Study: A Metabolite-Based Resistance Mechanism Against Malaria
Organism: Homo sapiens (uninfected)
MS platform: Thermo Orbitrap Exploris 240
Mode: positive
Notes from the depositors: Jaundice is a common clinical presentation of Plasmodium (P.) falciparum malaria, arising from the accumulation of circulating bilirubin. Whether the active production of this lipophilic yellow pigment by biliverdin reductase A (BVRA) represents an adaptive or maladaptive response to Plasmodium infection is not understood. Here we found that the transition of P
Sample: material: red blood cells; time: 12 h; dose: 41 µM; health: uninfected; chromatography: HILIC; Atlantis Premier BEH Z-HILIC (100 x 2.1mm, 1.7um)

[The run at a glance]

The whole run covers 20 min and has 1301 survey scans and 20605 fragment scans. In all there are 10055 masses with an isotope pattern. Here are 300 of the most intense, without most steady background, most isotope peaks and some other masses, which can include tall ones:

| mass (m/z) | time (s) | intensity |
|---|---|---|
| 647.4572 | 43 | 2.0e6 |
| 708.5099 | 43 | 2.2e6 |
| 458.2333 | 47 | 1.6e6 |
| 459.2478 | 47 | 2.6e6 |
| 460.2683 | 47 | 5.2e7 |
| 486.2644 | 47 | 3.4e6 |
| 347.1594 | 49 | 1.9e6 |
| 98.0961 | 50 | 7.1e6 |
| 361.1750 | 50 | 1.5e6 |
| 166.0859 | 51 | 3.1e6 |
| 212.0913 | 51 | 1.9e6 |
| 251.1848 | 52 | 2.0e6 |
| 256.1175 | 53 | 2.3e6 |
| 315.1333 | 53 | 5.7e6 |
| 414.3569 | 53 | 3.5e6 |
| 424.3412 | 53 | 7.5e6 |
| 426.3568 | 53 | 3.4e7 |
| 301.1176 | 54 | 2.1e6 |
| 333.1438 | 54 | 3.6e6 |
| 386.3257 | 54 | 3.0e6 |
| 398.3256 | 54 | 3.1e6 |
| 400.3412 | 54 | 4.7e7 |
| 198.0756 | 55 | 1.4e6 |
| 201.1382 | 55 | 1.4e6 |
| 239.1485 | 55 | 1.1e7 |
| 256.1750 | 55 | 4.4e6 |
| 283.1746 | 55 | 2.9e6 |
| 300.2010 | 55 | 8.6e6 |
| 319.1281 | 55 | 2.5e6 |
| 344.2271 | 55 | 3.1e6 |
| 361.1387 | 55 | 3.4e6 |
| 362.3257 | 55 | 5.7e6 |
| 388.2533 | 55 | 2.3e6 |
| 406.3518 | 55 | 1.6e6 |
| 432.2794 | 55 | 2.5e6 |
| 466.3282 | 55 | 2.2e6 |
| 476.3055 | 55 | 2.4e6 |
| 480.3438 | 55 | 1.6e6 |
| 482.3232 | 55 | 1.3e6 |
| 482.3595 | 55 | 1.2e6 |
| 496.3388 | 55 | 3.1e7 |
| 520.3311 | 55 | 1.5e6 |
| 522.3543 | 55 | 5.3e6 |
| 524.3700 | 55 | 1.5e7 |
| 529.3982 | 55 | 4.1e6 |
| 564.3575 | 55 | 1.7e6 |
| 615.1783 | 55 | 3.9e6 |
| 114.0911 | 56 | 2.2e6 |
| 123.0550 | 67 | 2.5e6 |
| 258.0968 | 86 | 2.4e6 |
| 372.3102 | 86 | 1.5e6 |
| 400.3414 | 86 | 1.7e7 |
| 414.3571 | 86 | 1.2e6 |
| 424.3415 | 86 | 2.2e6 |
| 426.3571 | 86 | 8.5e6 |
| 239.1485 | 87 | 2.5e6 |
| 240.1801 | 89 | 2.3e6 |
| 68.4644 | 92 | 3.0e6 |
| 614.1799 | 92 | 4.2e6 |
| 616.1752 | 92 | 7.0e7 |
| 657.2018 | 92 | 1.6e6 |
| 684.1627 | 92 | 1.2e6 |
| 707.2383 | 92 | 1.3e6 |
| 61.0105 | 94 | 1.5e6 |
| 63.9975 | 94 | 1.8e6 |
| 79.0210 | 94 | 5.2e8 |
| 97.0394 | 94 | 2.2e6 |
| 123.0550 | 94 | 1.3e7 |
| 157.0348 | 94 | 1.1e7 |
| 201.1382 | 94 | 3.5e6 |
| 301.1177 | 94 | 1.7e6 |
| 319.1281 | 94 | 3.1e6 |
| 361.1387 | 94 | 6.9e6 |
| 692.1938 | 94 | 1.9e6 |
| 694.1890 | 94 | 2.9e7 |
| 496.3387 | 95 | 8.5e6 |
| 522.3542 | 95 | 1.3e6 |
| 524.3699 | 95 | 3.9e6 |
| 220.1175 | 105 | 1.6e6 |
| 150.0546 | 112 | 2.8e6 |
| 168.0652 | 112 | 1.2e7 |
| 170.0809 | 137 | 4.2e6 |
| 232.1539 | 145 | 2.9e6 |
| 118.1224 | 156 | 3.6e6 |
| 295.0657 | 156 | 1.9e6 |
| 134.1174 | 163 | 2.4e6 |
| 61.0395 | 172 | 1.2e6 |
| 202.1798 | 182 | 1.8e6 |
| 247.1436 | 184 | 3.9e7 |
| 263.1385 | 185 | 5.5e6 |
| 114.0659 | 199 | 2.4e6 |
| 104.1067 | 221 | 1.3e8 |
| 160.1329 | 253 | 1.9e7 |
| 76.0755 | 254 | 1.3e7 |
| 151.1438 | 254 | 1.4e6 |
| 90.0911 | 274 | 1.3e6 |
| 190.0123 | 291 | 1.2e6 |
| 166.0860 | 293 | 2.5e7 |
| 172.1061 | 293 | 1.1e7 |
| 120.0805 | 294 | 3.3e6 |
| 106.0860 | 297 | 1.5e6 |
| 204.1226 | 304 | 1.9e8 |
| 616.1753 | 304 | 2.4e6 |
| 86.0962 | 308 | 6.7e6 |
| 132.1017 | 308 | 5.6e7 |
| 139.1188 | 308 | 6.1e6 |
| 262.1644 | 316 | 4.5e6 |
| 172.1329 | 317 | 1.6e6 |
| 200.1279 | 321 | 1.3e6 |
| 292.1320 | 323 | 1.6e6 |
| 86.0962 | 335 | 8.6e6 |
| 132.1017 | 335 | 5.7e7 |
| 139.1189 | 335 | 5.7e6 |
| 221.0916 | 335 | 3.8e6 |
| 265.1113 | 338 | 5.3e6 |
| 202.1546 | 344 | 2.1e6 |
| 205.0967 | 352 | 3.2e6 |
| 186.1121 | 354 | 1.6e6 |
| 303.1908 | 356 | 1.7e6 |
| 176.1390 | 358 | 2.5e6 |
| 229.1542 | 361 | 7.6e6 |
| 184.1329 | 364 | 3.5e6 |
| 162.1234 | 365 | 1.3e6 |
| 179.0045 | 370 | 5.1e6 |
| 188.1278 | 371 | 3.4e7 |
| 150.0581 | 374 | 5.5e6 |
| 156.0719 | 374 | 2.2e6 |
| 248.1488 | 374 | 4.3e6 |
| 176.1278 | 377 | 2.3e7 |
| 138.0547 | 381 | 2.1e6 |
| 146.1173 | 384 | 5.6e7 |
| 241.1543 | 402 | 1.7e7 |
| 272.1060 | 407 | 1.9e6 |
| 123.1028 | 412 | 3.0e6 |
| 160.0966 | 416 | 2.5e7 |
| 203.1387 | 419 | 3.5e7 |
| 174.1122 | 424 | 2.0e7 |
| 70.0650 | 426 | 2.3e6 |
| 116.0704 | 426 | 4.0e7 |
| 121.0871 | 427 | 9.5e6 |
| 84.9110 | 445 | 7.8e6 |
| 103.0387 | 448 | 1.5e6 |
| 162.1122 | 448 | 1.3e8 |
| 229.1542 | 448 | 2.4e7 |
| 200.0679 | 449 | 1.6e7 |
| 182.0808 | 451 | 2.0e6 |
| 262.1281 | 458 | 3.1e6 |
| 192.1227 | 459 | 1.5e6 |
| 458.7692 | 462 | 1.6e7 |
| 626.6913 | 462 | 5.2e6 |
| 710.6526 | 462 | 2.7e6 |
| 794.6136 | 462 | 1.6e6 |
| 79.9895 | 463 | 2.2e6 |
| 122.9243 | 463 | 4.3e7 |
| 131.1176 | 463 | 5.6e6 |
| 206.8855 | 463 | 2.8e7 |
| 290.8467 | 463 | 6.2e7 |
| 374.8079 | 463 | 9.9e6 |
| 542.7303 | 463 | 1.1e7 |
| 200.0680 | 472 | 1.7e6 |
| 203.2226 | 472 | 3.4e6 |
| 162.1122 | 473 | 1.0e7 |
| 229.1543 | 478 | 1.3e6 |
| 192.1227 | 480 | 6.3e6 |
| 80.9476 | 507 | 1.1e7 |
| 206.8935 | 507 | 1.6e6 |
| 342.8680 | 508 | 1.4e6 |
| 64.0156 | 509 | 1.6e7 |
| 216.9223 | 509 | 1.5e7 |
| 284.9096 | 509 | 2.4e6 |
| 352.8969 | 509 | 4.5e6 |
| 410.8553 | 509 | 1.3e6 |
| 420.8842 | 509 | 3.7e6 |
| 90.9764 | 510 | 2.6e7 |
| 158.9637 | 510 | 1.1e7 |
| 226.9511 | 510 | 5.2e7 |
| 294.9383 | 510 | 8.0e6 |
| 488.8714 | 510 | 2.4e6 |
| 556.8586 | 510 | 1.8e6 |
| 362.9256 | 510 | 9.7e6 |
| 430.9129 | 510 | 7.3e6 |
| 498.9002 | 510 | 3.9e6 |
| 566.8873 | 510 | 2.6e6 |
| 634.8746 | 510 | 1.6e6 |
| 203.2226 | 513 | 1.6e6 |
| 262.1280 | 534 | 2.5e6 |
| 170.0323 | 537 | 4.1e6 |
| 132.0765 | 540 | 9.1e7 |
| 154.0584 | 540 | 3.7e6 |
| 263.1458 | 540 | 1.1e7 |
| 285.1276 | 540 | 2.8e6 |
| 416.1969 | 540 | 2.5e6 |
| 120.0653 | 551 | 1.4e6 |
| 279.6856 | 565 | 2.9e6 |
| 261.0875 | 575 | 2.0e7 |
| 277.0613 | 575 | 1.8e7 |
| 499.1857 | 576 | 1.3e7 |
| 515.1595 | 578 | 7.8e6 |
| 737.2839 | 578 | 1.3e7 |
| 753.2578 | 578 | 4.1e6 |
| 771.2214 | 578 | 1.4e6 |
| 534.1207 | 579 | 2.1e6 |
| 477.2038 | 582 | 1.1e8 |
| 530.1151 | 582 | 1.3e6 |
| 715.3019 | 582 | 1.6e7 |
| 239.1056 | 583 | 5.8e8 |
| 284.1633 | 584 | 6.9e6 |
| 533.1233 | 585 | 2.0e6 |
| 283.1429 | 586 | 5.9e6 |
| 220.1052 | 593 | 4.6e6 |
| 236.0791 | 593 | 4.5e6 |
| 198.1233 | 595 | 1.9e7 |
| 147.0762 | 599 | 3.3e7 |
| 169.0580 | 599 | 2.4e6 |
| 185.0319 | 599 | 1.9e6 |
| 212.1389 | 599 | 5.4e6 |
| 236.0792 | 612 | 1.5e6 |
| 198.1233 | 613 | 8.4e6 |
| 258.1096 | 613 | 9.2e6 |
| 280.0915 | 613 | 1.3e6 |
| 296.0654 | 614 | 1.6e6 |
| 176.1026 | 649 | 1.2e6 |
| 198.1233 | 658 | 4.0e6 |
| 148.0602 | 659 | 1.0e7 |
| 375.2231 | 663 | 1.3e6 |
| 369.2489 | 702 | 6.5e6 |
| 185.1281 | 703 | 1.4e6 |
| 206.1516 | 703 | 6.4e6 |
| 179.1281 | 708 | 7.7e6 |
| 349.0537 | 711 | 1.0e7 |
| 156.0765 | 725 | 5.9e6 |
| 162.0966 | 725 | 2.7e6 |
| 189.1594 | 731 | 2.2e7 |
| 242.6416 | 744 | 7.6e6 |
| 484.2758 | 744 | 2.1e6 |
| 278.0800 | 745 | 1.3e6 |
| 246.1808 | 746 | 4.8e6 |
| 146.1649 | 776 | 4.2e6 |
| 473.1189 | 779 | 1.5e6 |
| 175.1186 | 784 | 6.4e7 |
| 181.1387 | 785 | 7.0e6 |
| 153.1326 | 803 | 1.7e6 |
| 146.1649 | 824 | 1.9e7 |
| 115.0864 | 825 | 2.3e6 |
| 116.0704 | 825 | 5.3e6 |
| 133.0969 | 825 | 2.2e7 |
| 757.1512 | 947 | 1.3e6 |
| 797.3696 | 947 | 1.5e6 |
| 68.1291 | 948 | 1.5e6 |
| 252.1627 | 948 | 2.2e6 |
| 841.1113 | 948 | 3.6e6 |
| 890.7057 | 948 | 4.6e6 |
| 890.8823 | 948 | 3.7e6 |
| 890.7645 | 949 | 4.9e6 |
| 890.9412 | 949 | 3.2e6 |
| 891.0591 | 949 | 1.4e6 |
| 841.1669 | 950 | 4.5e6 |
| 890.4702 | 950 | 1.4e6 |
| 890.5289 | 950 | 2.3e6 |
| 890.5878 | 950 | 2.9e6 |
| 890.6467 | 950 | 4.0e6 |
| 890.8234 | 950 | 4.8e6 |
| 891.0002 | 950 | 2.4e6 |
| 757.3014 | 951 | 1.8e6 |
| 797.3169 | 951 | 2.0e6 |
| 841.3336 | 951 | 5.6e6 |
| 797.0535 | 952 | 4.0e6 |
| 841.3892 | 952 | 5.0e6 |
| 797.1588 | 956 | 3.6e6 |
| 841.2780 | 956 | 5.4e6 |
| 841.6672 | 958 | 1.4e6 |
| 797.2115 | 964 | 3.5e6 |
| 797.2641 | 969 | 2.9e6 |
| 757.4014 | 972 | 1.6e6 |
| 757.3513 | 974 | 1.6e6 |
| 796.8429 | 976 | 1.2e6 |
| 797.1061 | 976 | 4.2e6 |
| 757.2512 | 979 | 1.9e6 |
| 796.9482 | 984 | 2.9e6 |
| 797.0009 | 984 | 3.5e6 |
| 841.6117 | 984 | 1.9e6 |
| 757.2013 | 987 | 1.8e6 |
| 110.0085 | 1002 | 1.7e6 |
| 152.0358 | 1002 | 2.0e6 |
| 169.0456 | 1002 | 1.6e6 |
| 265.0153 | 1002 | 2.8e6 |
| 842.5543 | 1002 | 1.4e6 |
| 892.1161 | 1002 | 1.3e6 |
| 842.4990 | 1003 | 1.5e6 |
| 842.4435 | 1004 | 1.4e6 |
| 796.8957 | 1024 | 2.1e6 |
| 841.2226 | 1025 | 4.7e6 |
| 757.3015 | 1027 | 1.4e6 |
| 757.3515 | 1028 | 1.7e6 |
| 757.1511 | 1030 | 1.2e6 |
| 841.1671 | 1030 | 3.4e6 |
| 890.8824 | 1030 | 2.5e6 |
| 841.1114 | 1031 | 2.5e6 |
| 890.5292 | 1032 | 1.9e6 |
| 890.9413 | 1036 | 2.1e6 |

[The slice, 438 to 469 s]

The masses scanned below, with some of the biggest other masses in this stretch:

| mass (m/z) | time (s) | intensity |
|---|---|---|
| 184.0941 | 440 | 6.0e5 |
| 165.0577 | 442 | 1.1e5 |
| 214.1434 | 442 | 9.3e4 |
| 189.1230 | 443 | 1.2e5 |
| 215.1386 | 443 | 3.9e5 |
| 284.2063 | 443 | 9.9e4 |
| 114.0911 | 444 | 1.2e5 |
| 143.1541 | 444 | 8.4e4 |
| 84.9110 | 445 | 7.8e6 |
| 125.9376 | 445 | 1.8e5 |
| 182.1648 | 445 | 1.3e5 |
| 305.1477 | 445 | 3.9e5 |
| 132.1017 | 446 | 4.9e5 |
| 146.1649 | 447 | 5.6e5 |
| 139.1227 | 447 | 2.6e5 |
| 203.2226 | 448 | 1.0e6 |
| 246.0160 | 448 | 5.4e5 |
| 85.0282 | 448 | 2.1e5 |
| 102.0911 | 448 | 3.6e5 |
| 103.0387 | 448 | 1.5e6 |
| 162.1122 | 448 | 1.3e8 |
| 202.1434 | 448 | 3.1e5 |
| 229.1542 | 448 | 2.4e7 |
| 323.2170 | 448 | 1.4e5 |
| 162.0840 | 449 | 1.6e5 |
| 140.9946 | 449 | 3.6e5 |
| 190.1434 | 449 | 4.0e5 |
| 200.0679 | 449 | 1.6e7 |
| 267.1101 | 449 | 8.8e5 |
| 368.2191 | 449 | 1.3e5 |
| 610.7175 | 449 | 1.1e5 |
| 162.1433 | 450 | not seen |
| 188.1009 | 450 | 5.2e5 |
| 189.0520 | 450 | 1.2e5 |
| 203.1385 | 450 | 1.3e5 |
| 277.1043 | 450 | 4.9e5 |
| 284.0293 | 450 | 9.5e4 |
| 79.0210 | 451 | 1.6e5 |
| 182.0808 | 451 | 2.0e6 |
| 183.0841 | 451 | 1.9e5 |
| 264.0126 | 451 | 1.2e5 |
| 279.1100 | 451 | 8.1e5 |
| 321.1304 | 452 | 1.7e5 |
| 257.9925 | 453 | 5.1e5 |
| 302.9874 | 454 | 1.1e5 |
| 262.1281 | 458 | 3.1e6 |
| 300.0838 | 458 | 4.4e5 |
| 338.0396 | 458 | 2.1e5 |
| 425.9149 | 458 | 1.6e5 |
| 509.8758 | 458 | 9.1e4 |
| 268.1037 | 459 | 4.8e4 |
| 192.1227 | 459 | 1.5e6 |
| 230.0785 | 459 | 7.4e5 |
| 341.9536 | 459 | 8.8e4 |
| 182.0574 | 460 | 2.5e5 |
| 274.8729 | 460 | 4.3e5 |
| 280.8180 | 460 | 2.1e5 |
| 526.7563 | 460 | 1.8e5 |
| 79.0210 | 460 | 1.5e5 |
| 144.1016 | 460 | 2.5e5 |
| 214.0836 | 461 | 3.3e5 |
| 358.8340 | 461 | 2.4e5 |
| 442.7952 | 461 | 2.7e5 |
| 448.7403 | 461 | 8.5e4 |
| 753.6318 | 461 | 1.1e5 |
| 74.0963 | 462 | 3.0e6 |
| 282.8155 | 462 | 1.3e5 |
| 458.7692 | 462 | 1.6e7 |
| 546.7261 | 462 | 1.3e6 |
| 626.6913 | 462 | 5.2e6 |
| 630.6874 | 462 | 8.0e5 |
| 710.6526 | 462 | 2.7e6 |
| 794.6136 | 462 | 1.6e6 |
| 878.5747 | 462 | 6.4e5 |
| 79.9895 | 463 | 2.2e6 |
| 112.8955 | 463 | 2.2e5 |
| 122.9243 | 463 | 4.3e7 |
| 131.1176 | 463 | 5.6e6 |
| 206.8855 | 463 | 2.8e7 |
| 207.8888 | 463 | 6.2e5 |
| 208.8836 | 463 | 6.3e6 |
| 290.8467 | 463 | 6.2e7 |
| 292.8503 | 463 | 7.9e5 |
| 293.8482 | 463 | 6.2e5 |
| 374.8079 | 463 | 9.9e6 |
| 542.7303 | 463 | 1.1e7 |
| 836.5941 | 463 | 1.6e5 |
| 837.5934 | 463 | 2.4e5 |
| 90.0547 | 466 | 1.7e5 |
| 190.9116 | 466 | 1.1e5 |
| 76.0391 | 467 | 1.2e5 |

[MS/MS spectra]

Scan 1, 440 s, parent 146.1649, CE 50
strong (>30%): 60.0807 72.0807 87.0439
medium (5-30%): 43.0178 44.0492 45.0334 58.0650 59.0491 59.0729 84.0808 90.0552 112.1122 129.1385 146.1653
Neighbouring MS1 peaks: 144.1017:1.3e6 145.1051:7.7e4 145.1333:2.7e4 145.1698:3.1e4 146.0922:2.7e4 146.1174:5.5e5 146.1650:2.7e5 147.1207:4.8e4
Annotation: [M+H]+ of C7H19N3, probably spermidine, NCCCCNCCCN. Likely class: Organonitrogen compounds. The spectrum may be mixed.
Annotated peaks: m/z 146.1653 C7H20N3+ (precursor); m/z 129.1385 C7H17N2+ (loss of NH3); m/z 72.0807 C4H10N+ from *CCCCN; m/z 60.0807 C3H10N+ (loss of C4H10N2); m/z 58.0650 C3H8N+ (loss of C4H12N2); m/z 44.0492 C2H6N+ (loss of C5H14N2)
Structure candidates for C7H19N3 [M+H]+, most likely first: 0.73 spermidine, NCCCCNCCCN; 0.27 none of these

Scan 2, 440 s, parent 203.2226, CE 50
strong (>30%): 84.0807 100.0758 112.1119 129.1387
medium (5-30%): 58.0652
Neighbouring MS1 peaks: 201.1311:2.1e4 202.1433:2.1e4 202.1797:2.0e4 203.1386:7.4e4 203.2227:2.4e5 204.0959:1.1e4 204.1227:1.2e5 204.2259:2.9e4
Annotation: [M+H]+ of C10H26N4: Spermine, NCCCNCCCCNCCCN.

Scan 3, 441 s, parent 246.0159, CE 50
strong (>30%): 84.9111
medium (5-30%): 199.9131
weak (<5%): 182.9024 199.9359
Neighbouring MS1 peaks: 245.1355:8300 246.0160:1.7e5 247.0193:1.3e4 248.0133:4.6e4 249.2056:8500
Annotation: Reads as inorganic or metal-containing ion.

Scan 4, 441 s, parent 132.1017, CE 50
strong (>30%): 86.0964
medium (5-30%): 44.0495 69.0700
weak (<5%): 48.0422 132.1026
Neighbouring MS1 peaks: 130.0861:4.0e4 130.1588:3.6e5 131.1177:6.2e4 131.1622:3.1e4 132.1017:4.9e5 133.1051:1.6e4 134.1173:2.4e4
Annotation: [M+H]+ of C6H13NO2; probably Leucine, CC(C)CC(N)C(=O)O or a near isomer.
Annotated peaks: m/z 132.1026 C6H14NO2+ (precursor); m/z 86.0964 C5H12N+ (loss of CH2O2); m/z 69.0700 C5H9+ (loss of CH5NO2); m/z 44.0495 C2H6N+ (loss of C4H8O2)

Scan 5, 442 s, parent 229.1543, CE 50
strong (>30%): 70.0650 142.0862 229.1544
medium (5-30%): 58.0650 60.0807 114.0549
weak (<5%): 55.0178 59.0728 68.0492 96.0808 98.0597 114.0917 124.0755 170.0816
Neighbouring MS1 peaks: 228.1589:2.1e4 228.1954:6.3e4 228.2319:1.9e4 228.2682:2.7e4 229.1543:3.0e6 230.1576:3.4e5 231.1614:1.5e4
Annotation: [M]+ of C11H21N2O3; best candidate, uncertain: Tmap, CC(C(=O)N1CCCC1C(=O)[O-])[N+](C)(C)C. Likely class: Carboxylic acids and derivatives.
Annotated peaks: m/z 229.1544 C11H21N2O3+ (precursor); m/z 170.0816 C8H12NO3+ (loss of C3H9N); m/z 142.0862 C7H12NO2+ (loss of C4H9NO); m/z 124.0755 C7H10NO+ (loss of C4H11NO2); m/z 114.0917 C6H12NO+ (loss of C5H9NO2); m/z 114.0549 C5H8NO2+ (loss of C6H13NO); m/z 96.0808 C6H10N+ (loss of C5H11NO3); m/z 70.0650 C4H8N+ (loss of C7H13NO3); m/z 60.0807 C3H10N+ (loss of C8H11NO3); m/z 58.0650 C3H8N+ (loss of C8H13NO3)
Structure candidates for C11H20N2O3 [M]+, most likely first: 0.70 Tmap, CC(C(=O)N1CCCC1C(=O)[O-])[N+](C)(C)C; 0.30 none of these

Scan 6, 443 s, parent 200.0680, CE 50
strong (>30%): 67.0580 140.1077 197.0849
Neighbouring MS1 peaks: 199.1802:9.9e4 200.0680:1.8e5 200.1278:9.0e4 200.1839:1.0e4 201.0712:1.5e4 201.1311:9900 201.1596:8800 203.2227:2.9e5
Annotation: Ion formula C7H15KNO3+; adduct and structure open. This ion alone may not settle the call.

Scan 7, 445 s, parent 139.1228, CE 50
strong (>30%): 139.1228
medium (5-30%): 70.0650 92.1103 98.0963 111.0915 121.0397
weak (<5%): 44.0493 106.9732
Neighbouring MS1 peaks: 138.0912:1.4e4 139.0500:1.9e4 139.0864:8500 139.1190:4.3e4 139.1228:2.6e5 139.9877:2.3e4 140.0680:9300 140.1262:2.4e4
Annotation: Ion formula C8H15N2+; adduct and structure open.
Annotated peaks: m/z 139.1228 C8H15N2+ (precursor); m/z 111.0915 C6H11N2+ (loss of C2H4); m/z 98.0963 C6H12N+ (loss of C2H3N); m/z 70.0650 C4H8N+ (loss of C4H7N); m/z 44.0493 C2H6N+ (loss of C6H9N)

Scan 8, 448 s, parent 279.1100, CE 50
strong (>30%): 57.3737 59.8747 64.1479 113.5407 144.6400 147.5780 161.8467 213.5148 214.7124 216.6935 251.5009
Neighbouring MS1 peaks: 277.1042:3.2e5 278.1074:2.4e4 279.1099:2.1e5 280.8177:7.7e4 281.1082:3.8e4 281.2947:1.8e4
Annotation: Ion formula C12H20KN2O3+; adduct and structure open. This ion alone may not settle the call. Some main peaks are unassigned, so the spectrum may be mixed.

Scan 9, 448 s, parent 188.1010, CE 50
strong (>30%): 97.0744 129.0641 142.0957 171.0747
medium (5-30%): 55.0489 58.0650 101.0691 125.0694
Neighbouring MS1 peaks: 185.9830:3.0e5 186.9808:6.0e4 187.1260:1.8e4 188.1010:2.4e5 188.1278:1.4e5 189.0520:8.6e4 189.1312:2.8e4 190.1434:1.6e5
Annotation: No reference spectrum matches. Formula: undetermined. Neutral losses: NH3 to 171.0747, CH2O2 to 142.0957. Low-mass fragments fit 58.0650 C3H8N+.

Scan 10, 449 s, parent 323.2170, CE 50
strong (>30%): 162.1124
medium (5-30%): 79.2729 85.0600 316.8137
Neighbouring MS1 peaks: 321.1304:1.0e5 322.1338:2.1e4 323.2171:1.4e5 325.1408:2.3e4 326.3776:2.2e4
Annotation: Appears at about the same time as scan 6, and the two masses fit one molecule, C7H15NO3, as [M+K]+ there and [2M+H]+ here. That would make the ion C14H31N2O6+.
Annotated peaks: m/z 162.1124 C7H16NO3+ (loss of C7H15NO3)

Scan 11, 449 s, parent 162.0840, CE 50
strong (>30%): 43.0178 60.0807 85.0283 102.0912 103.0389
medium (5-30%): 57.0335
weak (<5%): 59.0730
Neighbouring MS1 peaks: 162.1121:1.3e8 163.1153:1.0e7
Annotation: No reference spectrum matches. Formula: undetermined. Low-mass fragments fit 102.0912 C5H12NO+. The spectrum may be mixed.

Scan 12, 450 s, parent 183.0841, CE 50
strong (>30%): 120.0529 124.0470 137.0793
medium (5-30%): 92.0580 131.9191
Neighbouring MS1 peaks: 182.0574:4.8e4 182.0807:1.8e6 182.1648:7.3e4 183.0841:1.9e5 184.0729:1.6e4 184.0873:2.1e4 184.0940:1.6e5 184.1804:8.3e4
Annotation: Ion formula C9H12NO3+; adduct and structure open. What was isolated is the M+1 isotope of that ion.

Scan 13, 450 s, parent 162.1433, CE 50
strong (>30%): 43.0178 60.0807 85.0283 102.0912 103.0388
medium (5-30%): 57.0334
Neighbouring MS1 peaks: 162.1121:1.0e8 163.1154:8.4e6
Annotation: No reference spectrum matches. Formula: undetermined. The spectrum may be mixed.

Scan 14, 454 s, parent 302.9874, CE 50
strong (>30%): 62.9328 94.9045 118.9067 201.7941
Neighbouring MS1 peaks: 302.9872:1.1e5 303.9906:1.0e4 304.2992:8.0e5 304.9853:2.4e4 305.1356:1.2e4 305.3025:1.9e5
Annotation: Reads as inorganic or metal-containing ion.

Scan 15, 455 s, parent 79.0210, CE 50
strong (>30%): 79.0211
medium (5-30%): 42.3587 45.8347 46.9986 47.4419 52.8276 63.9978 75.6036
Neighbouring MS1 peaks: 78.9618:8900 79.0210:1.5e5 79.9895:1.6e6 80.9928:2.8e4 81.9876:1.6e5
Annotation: Ion formula C2H7OS+; adduct and structure open. This scan alone may not settle the call.

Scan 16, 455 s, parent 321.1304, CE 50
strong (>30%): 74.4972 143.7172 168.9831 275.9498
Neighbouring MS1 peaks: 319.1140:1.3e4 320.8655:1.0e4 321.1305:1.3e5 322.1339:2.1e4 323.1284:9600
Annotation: Tentative composition C12H26KO7+. This ion alone may not settle the call. Some main peaks are unassigned, so the spectrum may be mixed.

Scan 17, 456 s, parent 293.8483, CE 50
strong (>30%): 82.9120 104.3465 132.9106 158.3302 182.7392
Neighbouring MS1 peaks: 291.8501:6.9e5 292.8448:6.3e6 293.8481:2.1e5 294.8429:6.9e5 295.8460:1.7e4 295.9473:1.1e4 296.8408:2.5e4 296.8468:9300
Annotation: Reads as inorganic or metal-containing ion. This scan alone may not settle the call.

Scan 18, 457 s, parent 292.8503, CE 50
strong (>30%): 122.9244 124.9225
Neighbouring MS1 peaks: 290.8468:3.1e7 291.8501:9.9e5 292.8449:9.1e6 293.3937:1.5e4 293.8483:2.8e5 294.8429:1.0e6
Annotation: Reads as inorganic or metal-containing ion. The spectrum may be mixed.

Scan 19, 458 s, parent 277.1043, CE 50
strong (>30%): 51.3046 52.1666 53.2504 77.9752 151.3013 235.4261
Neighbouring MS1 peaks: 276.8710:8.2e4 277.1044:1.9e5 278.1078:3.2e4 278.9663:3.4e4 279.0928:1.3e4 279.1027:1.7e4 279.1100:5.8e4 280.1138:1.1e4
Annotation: Tentative composition C10H22KO6+. This ion alone may not settle the call. Some main peaks are unassigned, so the spectrum may be mixed.

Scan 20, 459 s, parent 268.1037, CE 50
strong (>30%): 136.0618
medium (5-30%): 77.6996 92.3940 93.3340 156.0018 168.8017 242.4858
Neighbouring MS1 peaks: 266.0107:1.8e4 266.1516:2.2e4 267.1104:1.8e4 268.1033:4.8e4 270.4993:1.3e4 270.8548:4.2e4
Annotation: Likely formula C10H13N5O4 ([M+H]+, ion C10H14N5O4+). Some main peaks are unassigned, so the spectrum may be mixed.

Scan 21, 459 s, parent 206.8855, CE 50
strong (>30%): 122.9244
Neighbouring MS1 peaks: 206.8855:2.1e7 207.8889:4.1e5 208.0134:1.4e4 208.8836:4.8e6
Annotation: Reads as inorganic or metal-containing ion.

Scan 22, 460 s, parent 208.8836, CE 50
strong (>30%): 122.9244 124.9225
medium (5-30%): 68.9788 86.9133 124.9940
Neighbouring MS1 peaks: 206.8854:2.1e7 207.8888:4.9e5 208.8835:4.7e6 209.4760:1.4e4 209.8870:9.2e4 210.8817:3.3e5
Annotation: Reads as inorganic or metal-containing ion.

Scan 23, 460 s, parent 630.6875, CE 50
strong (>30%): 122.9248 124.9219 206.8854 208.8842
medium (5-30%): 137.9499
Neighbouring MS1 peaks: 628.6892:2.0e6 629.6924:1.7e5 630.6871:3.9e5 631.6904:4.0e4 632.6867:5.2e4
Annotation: Reads as inorganic or metal-containing ion.

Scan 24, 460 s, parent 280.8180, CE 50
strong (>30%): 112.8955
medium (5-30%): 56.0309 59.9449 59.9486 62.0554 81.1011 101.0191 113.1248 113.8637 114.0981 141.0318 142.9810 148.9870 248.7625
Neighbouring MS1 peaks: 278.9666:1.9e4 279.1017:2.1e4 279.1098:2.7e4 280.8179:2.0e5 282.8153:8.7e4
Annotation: Reads as inorganic or metal-containing ion. This scan alone may not settle the call.

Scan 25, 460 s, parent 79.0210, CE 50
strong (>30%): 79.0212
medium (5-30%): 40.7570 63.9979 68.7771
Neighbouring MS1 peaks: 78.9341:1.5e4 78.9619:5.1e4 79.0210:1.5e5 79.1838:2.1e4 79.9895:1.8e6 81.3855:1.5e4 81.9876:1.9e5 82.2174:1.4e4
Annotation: [M+H]+ of C2H6OS, probably Dimethyl sulfoxide, C[S+](C)[O-]. This scan alone may not settle the call.
Structure candidates for C2H6OS [M+H]+, most likely first: 0.84 Dimethyl sulfoxide, C[S+](C)[O-]; 0.16 none of these

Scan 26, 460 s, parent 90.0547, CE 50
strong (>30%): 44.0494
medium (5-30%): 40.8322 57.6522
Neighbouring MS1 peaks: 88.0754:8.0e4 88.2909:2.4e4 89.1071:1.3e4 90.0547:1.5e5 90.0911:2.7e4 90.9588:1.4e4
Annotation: Likely formula C3H7NO2 ([M+H]+, ion C3H8NO2+). This scan alone may not settle the call.
Annotated peaks: m/z 44.0494 C2H6N+ (loss of CH2O2)
Structure candidates for C3H7NO2 [M+H]+, most likely first: 0.46 Alanine, CC(N)C(=O)O; 0.12 Sarcosine, CNCC(=O)O; 0.42 none of these

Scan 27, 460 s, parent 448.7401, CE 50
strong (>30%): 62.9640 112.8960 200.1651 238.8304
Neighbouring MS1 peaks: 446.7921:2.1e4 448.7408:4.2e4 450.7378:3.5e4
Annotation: Reads as inorganic or metal-containing ion.

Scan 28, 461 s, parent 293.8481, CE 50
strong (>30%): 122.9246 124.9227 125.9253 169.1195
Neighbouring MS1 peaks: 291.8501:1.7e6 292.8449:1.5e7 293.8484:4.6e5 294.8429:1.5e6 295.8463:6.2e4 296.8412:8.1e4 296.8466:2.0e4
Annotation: Reads as inorganic or metal-containing ion.

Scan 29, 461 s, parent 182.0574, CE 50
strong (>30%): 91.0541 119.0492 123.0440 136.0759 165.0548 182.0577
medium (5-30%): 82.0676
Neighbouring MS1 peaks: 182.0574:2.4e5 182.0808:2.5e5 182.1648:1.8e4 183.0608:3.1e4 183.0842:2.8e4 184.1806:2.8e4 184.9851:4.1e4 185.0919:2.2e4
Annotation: Ion formula C7H13KNO2+; adduct and structure open. This ion alone may not settle the call. The spectrum may be mixed.

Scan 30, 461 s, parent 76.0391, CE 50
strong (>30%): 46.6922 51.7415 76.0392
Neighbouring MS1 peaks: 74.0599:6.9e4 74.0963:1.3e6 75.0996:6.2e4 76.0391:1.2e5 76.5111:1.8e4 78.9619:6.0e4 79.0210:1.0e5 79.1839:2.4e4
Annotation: Tentative composition C2H6NO2+. This scan alone may not settle the call. Some main peaks are unassigned, so the spectrum may be mixed.

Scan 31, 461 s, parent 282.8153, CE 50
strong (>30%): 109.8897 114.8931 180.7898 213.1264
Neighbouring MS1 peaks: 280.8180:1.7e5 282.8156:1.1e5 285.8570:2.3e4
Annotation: Reads as inorganic or metal-containing ion.

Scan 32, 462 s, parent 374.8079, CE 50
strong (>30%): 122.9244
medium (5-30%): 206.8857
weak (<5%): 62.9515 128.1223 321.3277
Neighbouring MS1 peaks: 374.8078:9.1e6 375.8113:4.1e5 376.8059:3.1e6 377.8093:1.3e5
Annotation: Reads as inorganic or metal-containing ion.

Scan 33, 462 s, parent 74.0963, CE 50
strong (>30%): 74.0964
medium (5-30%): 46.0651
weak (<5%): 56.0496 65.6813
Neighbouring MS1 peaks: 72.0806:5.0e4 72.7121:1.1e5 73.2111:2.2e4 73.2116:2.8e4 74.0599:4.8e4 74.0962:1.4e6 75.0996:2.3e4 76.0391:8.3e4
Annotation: Ion formula C4H12N+; adduct and structure open. Likely class: Organonitrogen compounds.
Annotated peaks: m/z 74.0964 C4H12N+ (precursor); m/z 46.0651 C2H8N+ (loss of C2H4)

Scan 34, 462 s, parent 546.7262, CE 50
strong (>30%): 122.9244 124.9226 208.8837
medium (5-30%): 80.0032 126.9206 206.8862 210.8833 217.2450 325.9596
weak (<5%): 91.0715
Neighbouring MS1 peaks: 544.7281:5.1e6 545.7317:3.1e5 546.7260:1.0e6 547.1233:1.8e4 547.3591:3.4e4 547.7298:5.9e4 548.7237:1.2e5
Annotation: Reads as inorganic or metal-containing ion.

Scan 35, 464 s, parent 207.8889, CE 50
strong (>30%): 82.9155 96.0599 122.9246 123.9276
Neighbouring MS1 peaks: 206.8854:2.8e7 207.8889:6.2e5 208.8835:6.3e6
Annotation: Reads as inorganic or metal-containing ion.

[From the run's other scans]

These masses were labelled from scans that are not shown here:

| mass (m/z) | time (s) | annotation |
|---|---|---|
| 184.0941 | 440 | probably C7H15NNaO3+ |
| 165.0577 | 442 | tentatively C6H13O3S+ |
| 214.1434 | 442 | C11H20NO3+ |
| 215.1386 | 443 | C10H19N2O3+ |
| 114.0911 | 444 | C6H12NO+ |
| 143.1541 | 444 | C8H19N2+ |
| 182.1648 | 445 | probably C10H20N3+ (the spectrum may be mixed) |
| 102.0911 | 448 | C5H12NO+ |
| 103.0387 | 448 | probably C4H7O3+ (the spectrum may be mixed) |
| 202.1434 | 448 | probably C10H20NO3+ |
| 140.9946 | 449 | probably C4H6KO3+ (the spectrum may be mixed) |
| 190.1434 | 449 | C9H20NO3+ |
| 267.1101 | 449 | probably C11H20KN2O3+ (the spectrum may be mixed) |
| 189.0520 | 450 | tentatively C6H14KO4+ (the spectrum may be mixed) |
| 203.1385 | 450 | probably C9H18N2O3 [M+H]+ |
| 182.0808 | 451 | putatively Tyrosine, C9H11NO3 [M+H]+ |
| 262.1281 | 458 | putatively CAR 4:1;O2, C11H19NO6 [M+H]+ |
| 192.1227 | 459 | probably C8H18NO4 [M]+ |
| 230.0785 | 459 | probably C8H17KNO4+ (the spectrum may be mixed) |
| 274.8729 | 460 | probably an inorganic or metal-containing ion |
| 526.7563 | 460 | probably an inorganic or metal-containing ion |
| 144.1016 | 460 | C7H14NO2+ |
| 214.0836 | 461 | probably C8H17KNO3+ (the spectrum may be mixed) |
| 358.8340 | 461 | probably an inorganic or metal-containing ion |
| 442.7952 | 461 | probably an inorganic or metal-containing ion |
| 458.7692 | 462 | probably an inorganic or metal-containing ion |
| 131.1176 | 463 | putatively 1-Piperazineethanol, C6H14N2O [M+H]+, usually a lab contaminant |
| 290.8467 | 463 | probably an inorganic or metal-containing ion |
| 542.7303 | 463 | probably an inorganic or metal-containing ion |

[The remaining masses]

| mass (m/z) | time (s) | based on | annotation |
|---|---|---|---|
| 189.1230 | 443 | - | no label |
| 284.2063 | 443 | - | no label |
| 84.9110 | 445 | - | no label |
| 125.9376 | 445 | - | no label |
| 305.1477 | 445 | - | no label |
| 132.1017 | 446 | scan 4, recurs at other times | likely Leucine or an isomer, C6H13NO2 [M+H]+ (perhaps background, or a peak's tail) |
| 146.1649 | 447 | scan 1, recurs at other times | likely spermidine, C7H19N3 [M+H]+ (the spectrum may be mixed) (perhaps background, or a peak's tail) |
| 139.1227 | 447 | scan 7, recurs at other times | C8H15N2+ (perhaps background, or a peak's tail) |
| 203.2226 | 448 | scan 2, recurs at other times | likely Spermine, C10H26N4 [M+H]+ (perhaps background, or a peak's tail) |
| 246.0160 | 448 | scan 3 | probably an inorganic or metal-containing ion |
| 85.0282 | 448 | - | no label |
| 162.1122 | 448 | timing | probably [M+H]+ of the molecule that gives 200.0679 (C7H15NO3) |
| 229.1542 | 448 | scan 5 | tentatively Tmap, C11H21N2O3 [M]+ |
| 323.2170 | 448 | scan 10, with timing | probably [2M+H]+ of the molecule that gives 200.0679 (C7H15NO3) |
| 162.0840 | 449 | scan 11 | no label |
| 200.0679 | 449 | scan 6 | probably C7H15KNO3+, which with 162.1122 and 323.2170 fits [M+K]+ of C7H15NO3 |
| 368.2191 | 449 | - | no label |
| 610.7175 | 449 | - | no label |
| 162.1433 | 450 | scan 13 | no label |
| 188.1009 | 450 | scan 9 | no label |
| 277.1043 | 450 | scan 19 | tentatively C10H22KO6+ (the spectrum may be mixed) |
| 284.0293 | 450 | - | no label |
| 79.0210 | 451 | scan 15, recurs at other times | probably C2H7OS+ (perhaps background, or a peak's tail) |
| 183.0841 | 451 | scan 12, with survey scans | probably an isotope peak of 182.0808 |
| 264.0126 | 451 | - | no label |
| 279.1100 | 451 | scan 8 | probably C12H20KN2O3+ (the spectrum may be mixed) |
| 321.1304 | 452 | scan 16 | tentatively C12H26KO7+ (the spectrum may be mixed) |
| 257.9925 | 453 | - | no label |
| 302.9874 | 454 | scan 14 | probably an inorganic or metal-containing ion |
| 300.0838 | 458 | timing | probably [M+K]+ of the molecule that gives 262.1281 (putatively CAR 4:1;O2) |
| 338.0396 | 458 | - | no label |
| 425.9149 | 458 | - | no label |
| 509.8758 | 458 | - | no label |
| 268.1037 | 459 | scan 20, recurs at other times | probably C10H13N5O4 [M+H]+ (the spectrum may be mixed) (perhaps background, or a peak's tail) |
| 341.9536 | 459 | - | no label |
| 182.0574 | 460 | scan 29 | probably C7H13KNO2+ (the spectrum may be mixed) |
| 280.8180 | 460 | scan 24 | probably an inorganic or metal-containing ion |
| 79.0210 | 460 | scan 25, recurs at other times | likely Dimethyl sulfoxide, C2H6OS [M+H]+, usually a lab contaminant (perhaps background, or a peak's tail) |
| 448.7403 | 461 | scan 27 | probably an inorganic or metal-containing ion |
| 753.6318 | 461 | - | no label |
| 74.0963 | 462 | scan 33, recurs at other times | C4H12N+ (perhaps background, or a peak's tail) |
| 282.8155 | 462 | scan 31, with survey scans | probably an isotope peak of 280.8180 |
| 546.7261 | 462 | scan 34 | probably an inorganic or metal-containing ion |
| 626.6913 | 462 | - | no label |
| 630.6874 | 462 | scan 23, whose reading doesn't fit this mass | no label |
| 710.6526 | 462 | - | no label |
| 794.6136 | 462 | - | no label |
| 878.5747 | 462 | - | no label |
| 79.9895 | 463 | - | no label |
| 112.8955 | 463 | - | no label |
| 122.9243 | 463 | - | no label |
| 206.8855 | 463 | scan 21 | probably an inorganic or metal-containing ion |
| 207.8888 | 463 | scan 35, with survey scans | probably an isotope peak of 206.8855 |
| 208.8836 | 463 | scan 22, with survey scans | probably an isotope peak of 206.8855 |
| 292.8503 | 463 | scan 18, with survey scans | probably an isotope peak of 290.8467 |
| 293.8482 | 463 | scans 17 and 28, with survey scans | probably an isotope peak of 290.8467 |
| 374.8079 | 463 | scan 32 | probably an inorganic or metal-containing ion |
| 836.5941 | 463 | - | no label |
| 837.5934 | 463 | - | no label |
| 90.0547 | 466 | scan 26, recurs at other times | probably C3H7NO2 [M+H]+ (perhaps background, or a peak's tail) |
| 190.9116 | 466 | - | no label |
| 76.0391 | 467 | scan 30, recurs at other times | tentatively C2H6NO2+ (the spectrum may be mixed) (perhaps background, or a peak's tail) |

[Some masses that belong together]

- At 449 s, 3 masses probably come from one molecule, C7H15NO3: 200.0679 [M+K]+, 162.1122 [M+H]+ and 323.2170 [2M+H]+.
- At 458 s, 2 masses probably come from one molecule, putatively CAR 4:1;O2 (C11H19NO6): 262.1281 [M+H]+ and 300.0838 [M+K]+.